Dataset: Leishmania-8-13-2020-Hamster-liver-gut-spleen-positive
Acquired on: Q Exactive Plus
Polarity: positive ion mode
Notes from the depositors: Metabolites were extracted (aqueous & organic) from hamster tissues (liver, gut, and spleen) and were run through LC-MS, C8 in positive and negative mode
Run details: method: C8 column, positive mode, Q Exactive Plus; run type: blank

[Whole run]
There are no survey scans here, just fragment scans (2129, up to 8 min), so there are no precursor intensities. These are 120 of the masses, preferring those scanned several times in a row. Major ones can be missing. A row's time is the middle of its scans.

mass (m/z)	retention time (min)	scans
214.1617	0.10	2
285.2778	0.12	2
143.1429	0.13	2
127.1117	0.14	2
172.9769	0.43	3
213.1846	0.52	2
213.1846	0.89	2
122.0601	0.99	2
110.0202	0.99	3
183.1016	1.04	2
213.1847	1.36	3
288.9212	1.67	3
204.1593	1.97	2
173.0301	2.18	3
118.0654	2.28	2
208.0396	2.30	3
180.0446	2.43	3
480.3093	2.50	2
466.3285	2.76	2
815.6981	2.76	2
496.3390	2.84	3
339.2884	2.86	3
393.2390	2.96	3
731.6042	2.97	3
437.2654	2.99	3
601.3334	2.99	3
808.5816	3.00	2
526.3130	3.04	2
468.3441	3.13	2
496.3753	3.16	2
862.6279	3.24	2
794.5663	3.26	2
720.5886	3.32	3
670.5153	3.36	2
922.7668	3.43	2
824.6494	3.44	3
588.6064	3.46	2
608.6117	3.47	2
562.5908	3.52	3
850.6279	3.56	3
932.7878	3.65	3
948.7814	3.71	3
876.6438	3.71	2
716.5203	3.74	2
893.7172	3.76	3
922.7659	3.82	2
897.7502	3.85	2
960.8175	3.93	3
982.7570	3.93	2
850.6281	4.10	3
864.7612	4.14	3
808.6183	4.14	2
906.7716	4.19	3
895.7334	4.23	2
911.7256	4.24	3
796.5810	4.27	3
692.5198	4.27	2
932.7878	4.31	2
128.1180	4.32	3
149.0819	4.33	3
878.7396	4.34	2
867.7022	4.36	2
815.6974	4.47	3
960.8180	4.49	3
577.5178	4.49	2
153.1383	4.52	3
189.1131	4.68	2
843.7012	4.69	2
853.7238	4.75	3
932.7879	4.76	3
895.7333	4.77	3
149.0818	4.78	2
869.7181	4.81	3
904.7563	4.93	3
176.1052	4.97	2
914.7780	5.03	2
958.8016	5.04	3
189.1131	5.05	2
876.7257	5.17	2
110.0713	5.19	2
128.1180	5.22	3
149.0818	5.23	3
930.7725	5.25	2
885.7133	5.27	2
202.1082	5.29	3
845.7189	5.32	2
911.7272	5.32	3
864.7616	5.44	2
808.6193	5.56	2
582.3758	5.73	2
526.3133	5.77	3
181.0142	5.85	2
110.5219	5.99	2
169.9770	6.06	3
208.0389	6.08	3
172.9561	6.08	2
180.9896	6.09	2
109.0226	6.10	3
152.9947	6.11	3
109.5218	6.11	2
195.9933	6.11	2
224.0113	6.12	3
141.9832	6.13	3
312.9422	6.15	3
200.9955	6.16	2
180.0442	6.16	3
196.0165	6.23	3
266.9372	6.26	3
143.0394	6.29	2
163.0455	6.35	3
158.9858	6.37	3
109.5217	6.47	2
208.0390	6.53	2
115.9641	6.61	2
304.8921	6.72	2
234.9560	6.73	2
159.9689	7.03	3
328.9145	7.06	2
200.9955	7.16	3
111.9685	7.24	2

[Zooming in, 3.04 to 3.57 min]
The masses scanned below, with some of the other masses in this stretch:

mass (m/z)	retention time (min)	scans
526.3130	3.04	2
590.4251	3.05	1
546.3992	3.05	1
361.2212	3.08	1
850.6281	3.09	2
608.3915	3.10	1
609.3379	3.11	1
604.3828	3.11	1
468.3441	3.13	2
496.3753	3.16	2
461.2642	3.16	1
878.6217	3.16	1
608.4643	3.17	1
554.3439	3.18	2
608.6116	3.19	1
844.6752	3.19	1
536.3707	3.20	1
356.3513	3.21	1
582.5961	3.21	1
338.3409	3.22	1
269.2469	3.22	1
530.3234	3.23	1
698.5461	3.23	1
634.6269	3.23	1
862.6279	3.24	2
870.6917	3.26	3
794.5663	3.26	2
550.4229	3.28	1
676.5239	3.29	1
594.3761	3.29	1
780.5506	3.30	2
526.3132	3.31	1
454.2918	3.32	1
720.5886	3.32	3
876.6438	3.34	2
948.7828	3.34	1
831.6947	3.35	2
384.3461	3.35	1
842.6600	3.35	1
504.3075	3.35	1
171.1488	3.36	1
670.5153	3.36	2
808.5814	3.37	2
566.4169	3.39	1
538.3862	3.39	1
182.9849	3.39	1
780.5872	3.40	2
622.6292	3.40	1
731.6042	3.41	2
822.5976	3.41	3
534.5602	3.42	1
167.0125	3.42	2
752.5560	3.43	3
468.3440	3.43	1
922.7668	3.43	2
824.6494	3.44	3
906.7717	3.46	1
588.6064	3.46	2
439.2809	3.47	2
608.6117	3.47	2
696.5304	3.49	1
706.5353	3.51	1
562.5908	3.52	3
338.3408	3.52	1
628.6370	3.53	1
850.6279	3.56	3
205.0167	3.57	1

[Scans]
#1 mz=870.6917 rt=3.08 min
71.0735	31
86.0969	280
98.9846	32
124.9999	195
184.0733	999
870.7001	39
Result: Fragments are those of a phosphatidylcholine. Mass fits PC 42:2, C50H96NO8P, as [M+H]+.
Peak formulas, by exact mass: 86.0969 = C5H12N+; 124.9999 = C2H6O4P+; 184.0733 = C5H15NO4P+; 870.7001 = precursor

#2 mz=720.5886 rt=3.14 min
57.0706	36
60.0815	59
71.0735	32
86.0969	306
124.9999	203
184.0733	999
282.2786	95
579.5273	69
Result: ether phosphatidylcholine; PC O-32:0; C40H82NO7P; [M+H]+.
Peak formulas, by exact mass: 60.0815 = C3H10N+; 86.0969 = C5H12N+; 124.9999 = C2H6O4P+; 184.0733 = C5H15NO4P+

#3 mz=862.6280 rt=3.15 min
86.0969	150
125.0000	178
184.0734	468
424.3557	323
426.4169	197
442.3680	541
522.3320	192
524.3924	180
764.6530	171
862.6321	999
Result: PC 42:6, C50H88NO8P, [M+H]+; phosphatidylcholine by its class-specific fragments.
Peak formulas, by exact mass: 86.0969 = C5H12N+; 125.0000 = C2H6O4P+; 184.0734 = C5H15NO4P+; 424.3557 = C22H51NO4P+; 442.3680 = C29H48NO2+; 862.6321 = precursor

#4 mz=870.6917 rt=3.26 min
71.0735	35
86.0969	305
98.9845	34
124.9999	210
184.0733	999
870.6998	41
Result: Fragments are those of a phosphatidylcholine. Mass fits PC 42:2, C50H96NO8P, as [M+H]+. Only the total of carbons and double bonds is known.
Peak formulas, by exact mass: 86.0969 = C5H12N+; 124.9999 = C2H6O4P+; 184.0733 = C5H15NO4P+; 870.6998 = precursor

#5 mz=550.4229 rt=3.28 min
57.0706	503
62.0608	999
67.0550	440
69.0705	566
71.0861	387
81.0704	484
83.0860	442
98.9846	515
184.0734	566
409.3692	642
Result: A weak lead: LPE O-24:1, C29H60NO6P, [M+H]+.
Peak formulas, by exact mass: 57.0706 = C4H9+; 62.0608 = C2H8NO+; 67.0550 = C5H7+; 69.0705 = C5H9+; 71.0861 = C5H11+; 81.0704 = C6H9+; 83.0860 = C6H11+; 98.9846 = H4O4P+; 184.0734 = C5H15NO4P+; 409.3692 = C26H49O3+

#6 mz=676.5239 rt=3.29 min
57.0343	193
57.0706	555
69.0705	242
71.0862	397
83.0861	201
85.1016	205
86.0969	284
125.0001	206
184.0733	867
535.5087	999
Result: Best ion formula, uncertain: C37H75NO7P+. Likely class: Glycerophospholipids.
Peak formulas, by exact mass: 57.0343 = C3H5O+; 57.0706 = C4H9+; 69.0705 = C5H9+; 71.0862 = C5H11+; 83.0861 = C6H11+; 85.1016 = C6H13+; 86.0969 = C5H12N+; 125.0001 = C2H6O4P+; 184.0733 = C5H15NO4P+; 535.5087 = C35H67O3+

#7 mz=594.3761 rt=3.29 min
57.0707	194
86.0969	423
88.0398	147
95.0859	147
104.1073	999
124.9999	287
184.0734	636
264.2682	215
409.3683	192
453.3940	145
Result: A weak lead: PC 21:1;O, C29H56NO9P, [M+H]+.
Peak formulas, by exact mass: 57.0707 = C4H9+; 86.0969 = C5H12N+; 88.0398 = C3H6NO2+; 95.0859 = C7H11+; 104.1073 = C5H14NO+; 124.9999 = C2H6O4P+; 184.0734 = C5H15NO4P+; 409.3683 = C26H49O3+; 453.3940 = C28H53O4+

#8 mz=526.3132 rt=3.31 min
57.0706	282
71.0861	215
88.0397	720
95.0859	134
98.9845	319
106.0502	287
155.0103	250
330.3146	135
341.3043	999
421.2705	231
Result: Composition C24H49NO9P+; not identified further. Likely class: Glycerophospholipids.
Peak formulas, by exact mass: 57.0706 = C4H9+; 71.0861 = C5H11+; 88.0397 = C3H6NO2+; 95.0859 = C7H11+; 98.9845 = H4O4P+; 106.0502 = C3H8NO3+; 155.0103 = C3H8O5P+

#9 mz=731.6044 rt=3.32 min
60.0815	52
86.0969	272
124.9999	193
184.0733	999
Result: SM 36:1;O2, C41H83N2O6P, [M+H]+; sphingomyelin by its class-specific fragments.
Peak formulas, by exact mass: 60.0815 = C3H10N+; 86.0969 = C5H12N+; 124.9999 = C2H6O4P+; 184.0733 = C5H15NO4P+

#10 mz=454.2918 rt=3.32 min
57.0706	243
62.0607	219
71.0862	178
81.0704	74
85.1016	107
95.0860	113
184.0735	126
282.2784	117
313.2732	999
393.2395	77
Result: Composition C21H45NO7P+; not identified further.

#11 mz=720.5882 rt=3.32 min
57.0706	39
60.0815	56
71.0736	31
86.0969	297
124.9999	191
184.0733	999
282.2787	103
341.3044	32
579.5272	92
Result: Lipid: PC O-32:0 (C40H82NO7P, [M+H]+). Only the total of carbons and double bonds is known.
Peak formulas, by exact mass: 60.0815 = C3H10N+; 86.0969 = C5H12N+; 124.9999 = C2H6O4P+; 184.0733 = C5H15NO4P+

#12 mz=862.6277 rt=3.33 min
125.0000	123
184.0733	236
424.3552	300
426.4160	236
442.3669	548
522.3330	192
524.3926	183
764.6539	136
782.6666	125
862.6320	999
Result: Mass differences fit HPO3 to 782.6666, H3PO4 to 764.6539.

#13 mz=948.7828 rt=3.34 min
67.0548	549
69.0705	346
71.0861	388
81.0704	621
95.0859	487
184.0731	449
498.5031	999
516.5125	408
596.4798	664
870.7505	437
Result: By mass alone: 95.0859 C7H11+, 81.0704 C6H9+, 71.0861 C5H11+, 69.0705 C5H9+, 67.0548 C5H7+.

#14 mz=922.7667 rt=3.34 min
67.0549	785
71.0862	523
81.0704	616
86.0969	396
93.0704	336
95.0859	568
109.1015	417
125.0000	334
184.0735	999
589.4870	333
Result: By mass alone: 109.1015 C8H13+, 95.0859 C7H11+, 93.0704 C7H9+, 86.0969 C5H12N+, 81.0704 C6H9+, 71.0862 C5H11+, 67.0549 C5H7+.

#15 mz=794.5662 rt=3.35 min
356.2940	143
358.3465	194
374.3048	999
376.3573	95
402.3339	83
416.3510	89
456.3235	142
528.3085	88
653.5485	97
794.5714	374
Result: Best ion formula, uncertain: C45H81NO8P+. A better scan would help confirm this.
Peak formulas, by exact mass: 358.3465 = C25H44N+; 376.3573 = C25H46NO+; 456.3235 = C25H47NO4P+; 528.3085 = C27H47NO7P+; 794.5714 = precursor

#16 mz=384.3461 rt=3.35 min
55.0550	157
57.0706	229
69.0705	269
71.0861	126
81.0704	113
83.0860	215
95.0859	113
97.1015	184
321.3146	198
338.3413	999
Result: C23H46NO3+; most likely C23H45NO3 as [M+H]+. No structure assigned.
Peak formulas, by exact mass: 55.0550 = C4H7+; 57.0706 = C4H9+; 69.0705 = C5H9+; 71.0861 = C5H11+; 81.0704 = C6H9+; 83.0860 = C6H11+; 95.0859 = C7H11+; 97.1015 = C7H13+; 338.3413 = C22H44NO+

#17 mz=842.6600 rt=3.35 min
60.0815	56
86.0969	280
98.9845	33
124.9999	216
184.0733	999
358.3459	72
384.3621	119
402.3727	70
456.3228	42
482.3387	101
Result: Lipid: PC 40:2 (C48H92NO8P, [M+H]+).
Peak formulas, by exact mass: 60.0815 = C3H10N+; 86.0969 = C5H12N+; 124.9999 = C2H6O4P+; 184.0733 = C5H15NO4P+; 384.3621 = C27H46N+; 402.3727 = C27H48NO+

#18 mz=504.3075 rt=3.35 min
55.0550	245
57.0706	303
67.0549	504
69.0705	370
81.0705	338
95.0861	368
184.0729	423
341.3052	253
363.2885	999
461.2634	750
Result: Best ion formula, uncertain: C25H47NO7P+. This spectrum alone may not be enough to confirm it.
Peak formulas, by exact mass: 55.0550 = C4H7+; 57.0706 = C4H9+; 67.0549 = C5H7+; 69.0705 = C5H9+; 81.0705 = C6H9+; 95.0861 = C7H11+; 341.3052 = C21H41O3+

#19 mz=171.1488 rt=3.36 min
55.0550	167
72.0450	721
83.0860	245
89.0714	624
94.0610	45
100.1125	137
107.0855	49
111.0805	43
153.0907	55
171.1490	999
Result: C9H19N2O+; most likely C9H18N2O as [M+H]+. No structure assigned.
Peak formulas, by exact mass: 55.0550 = C4H7+; 72.0450 = C3H6NO+; 83.0860 = C6H11+; 89.0714 = C3H9N2O+; 100.1125 = C6H14N+; 107.0855 = C8H11+; 111.0805 = C7H11O+; 171.1490 = precursor
Candidates for C9H18N2O [M+H]+, with the chance of each: 0.24 3-Cyclohexyl-1,1-dimethylurea, CN(C)C(=O)NC1CCCCC1; 0.76 none of these

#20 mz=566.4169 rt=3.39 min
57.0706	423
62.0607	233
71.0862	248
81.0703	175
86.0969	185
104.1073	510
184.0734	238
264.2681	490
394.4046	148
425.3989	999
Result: Composition C29H61NO7P+; not identified further. Likely class: Glycerophospholipids.
Peak formulas, by exact mass: 57.0706 = C4H9+; 62.0607 = C2H8NO+; 71.0862 = C5H11+; 81.0703 = C6H9+; 86.0969 = C5H12N+; 104.1073 = C5H14NO+; 184.0734 = C5H15NO4P+; 394.4046 = C26H52NO+; 425.3989 = C27H53O3+

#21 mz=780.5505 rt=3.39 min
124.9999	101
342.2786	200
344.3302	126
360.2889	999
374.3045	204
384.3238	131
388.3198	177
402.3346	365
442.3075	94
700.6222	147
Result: Best ion formula, uncertain: C42H80NNaO8P+. A better scan would help confirm this.
Peak formulas, by exact mass: 344.3302 = C22H43NNa+; 360.2889 = C21H39NNaO2+; 374.3045 = C22H41NNaO2+; 384.3238 = C24H43NNaO+; 388.3198 = C23H43NNaO2+; 402.3346 = C24H45NNaO2+

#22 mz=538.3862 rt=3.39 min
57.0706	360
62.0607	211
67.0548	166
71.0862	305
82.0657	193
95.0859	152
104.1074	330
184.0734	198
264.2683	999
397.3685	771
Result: Composition C27H57NO7P+; not identified further. Likely class: Glycerophospholipids.
Peak formulas, by exact mass: 57.0706 = C4H9+; 62.0607 = C2H8NO+; 67.0548 = C5H7+; 71.0862 = C5H11+; 82.0657 = C5H8N+; 95.0859 = C7H11+; 104.1074 = C5H14NO+; 184.0734 = C5H15NO4P+; 264.2683 = C18H34N+; 397.3685 = C25H49O3+

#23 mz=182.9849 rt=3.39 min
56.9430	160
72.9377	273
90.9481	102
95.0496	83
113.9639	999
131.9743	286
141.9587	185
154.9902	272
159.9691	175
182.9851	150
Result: Mass differences fit CO to 154.9902.

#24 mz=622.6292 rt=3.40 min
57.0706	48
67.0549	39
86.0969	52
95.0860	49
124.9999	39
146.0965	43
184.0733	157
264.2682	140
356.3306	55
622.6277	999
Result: By mass alone: 146.0965 C10H12N+, 95.0860 C7H11+, 86.0969 C5H12N+, 67.0549 C5H7+, 57.0706 C4H9+.

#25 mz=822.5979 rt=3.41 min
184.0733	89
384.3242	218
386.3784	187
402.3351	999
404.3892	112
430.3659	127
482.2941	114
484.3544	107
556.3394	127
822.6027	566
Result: Best ion formula, uncertain: C47H85NO8P+.
Peak formulas, by exact mass: 184.0733 = C5H15NO4P+; 386.3784 = C27H48N+; 404.3892 = C27H50NO+; 556.3394 = C29H51NO7P+; 822.6027 = precursor

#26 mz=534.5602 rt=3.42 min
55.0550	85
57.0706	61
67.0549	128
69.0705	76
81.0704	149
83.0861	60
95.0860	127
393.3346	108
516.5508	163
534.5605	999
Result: Best ion formula, uncertain: C36H72NO+.
Peak formulas, by exact mass: 55.0550 = C4H7+; 57.0706 = C4H9+; 67.0549 = C5H7+; 69.0705 = C5H9+; 81.0704 = C6H9+; 83.0861 = C6H11+; 95.0860 = C7H11+; 516.5508 = C36H70N+; 534.5605 = precursor

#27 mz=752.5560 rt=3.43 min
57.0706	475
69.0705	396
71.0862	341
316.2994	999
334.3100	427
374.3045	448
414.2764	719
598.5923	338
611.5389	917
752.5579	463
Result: Composition C43H79NO7P+; not identified further. Likely class: Glycerophospholipids. A better scan would help confirm this.
Peak formulas, by exact mass: 57.0706 = C4H9+; 69.0705 = C5H9+; 71.0862 = C5H11+; 334.3100 = C22H40NO+; 414.2764 = C22H41NO4P+; 598.5923 = C41H76NO+; 611.5389 = C41H71O3+; 752.5579 = precursor

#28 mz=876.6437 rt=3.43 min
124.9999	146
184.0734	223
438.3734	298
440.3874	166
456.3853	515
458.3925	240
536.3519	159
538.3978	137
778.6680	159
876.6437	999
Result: Unknown.

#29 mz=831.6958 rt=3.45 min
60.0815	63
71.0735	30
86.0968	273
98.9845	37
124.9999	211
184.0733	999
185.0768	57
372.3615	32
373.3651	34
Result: Best ion formula, uncertain: C47H96N2O7P+. This ion alone may not settle the call.
Peak formulas, by exact mass: 60.0815 = C3H10N+; 86.0968 = C5H12N+; 124.9999 = C2H6O4P+; 184.0733 = C5H15NO4P+

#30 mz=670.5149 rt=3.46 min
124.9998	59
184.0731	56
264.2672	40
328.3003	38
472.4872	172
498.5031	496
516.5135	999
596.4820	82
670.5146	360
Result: Formula candidates: C38H73NO6P+ 0.68. Under C38H73NO6P+: fragment formulas: 596.4820 C35H67NO4P+, 516.5135 C35H66NO+, 472.4872 C33H62N+, 184.0731 C5H15NO4P+, 124.9998 C2H6O4P+.

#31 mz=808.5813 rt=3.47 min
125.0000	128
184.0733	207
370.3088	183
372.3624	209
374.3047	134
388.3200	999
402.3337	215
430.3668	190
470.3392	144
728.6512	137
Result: A weak lead: PC 38:5, C46H82NO8P, [M+H]+.
Peak formulas, by exact mass: 125.0000 = C2H6O4P+; 184.0733 = C5H15NO4P+; 372.3624 = C26H46N+; 470.3392 = C26H49NO4P+

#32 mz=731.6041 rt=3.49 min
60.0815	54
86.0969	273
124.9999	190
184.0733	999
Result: Level 3: SM 36:1;O2 | C41H83N2O6P | [M+H]+. Sum composition; the individual chains are not resolved.
Peak formulas, by exact mass: 60.0815 = C3H10N+; 86.0969 = C5H12N+; 124.9999 = C2H6O4P+; 184.0733 = C5H15NO4P+

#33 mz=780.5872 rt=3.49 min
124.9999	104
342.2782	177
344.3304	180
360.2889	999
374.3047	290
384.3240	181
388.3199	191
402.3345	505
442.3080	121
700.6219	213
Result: Best ion formula, uncertain: C45H83NO7P+. A better scan would help confirm this.

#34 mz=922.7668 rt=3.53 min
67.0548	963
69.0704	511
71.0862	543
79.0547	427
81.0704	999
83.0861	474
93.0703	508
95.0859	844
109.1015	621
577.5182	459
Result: By mass alone: 109.1015 C8H13+, 95.0859 C7H11+, 93.0703 C7H9+, 83.0861 C6H11+, 81.0704 C6H9+, 79.0547 C6H7+, 71.0862 C5H11+, 69.0704 C5H9+, 67.0548 C5H7+.

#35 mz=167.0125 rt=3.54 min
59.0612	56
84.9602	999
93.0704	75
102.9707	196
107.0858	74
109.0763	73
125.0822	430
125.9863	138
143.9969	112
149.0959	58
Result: Likely inorganic or metal-containing ion.

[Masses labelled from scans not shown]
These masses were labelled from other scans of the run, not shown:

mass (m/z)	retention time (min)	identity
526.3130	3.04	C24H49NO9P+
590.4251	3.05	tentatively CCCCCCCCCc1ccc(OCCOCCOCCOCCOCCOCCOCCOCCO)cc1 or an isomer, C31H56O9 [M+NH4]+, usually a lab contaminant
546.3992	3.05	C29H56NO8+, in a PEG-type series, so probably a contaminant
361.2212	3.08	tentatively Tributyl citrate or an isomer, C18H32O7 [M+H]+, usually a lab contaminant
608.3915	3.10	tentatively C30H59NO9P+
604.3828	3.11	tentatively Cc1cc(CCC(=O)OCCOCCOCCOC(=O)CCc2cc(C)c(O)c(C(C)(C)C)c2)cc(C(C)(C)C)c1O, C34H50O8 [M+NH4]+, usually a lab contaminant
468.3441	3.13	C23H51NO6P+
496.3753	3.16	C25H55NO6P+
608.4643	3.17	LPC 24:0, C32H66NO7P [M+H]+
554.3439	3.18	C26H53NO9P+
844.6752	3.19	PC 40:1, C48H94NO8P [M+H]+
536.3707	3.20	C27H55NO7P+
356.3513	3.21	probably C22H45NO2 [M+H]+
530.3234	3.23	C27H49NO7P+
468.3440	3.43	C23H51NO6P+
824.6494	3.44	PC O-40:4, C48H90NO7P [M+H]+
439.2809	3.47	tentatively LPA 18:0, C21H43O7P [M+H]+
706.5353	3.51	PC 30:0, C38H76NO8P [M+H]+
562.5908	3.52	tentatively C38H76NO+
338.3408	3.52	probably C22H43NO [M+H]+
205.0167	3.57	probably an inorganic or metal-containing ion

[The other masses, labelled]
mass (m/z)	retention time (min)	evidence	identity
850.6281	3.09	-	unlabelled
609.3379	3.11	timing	probably [M+Na]+ of the molecule that gives 604.3828 (C34H50O8), usually a lab contaminant
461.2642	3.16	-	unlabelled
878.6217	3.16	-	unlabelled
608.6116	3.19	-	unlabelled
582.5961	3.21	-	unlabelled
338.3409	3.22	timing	probably [M+H-H2O]+ of the molecule that gives 356.3513 (C22H45NO2)
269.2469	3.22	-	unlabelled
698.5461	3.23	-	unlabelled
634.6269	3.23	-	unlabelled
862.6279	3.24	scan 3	PC 42:6, C50H88NO8P [M+H]+
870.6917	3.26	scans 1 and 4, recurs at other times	PC 42:2, C50H96NO8P [M+H]+ (perhaps background, or a peak's tail)
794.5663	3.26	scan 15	tentatively C45H81NO8P+
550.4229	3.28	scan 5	tentatively LPE O-24:1, C29H60NO6P [M+H]+
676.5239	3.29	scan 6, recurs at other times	tentatively C37H75NO7P+ (perhaps background, or a peak's tail)
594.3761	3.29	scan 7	tentatively PC 21:1;O, C29H56NO9P [M+H]+
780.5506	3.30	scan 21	tentatively C42H80NNaO8P+
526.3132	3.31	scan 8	C24H49NO9P+
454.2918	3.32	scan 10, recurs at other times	probably C21H45NO7P+ (perhaps background, or a peak's tail)
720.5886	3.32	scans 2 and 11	PC O-32:0, C40H82NO7P [M+H]+
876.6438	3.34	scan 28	unlabelled
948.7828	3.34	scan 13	unlabelled
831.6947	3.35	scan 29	tentatively C47H96N2O7P+
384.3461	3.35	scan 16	probably C23H45NO3 [M+H]+
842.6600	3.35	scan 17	PC 40:2, C48H92NO8P [M+H]+
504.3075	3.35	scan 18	tentatively C25H47NO7P+
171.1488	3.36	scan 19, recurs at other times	probably C9H18N2O [M+H]+ (perhaps background, or a peak's tail)
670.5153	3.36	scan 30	unlabelled
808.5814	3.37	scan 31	tentatively PC 38:5, C46H82NO8P [M+H]+
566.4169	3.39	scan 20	C29H61NO7P+
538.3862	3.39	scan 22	C27H57NO7P+
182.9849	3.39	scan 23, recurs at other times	unlabelled (perhaps background, or a peak's tail)
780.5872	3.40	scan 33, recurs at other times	tentatively C45H83NO7P+ (perhaps background, or a peak's tail)
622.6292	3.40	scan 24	unlabelled
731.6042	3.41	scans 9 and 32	SM 36:1;O2, C41H83N2O6P [M+H]+
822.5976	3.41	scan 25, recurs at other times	tentatively C47H85NO8P+ (perhaps background, or a peak's tail)
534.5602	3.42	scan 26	tentatively C36H72NO+
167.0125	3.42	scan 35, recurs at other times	probably an inorganic or metal-containing ion (perhaps background, or a peak's tail)
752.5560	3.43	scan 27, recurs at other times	probably C43H79NO7P+ (perhaps background, or a peak's tail)
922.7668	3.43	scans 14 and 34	unlabelled
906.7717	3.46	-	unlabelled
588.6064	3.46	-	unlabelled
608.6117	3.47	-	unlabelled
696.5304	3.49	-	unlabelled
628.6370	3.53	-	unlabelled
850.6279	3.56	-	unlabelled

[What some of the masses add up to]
- At 3.11 min, 2 masses probably come from one molecule, tentatively Cc1cc(CCC(=O)OCCOCCOCCOC(=O)CCc2cc(C)c(O)c(C(C)(C)C)c2)cc(C(C)(C)C)c1O (C34H50O8), usually a lab contaminant: 604.3828 [M+NH4]+ and 609.3379 [M+Na]+.
- At 3.21 min, 2 masses probably come from one molecule, C22H45NO2: 356.3513 [M+H]+ and 338.3409 [M+H-H2O]+.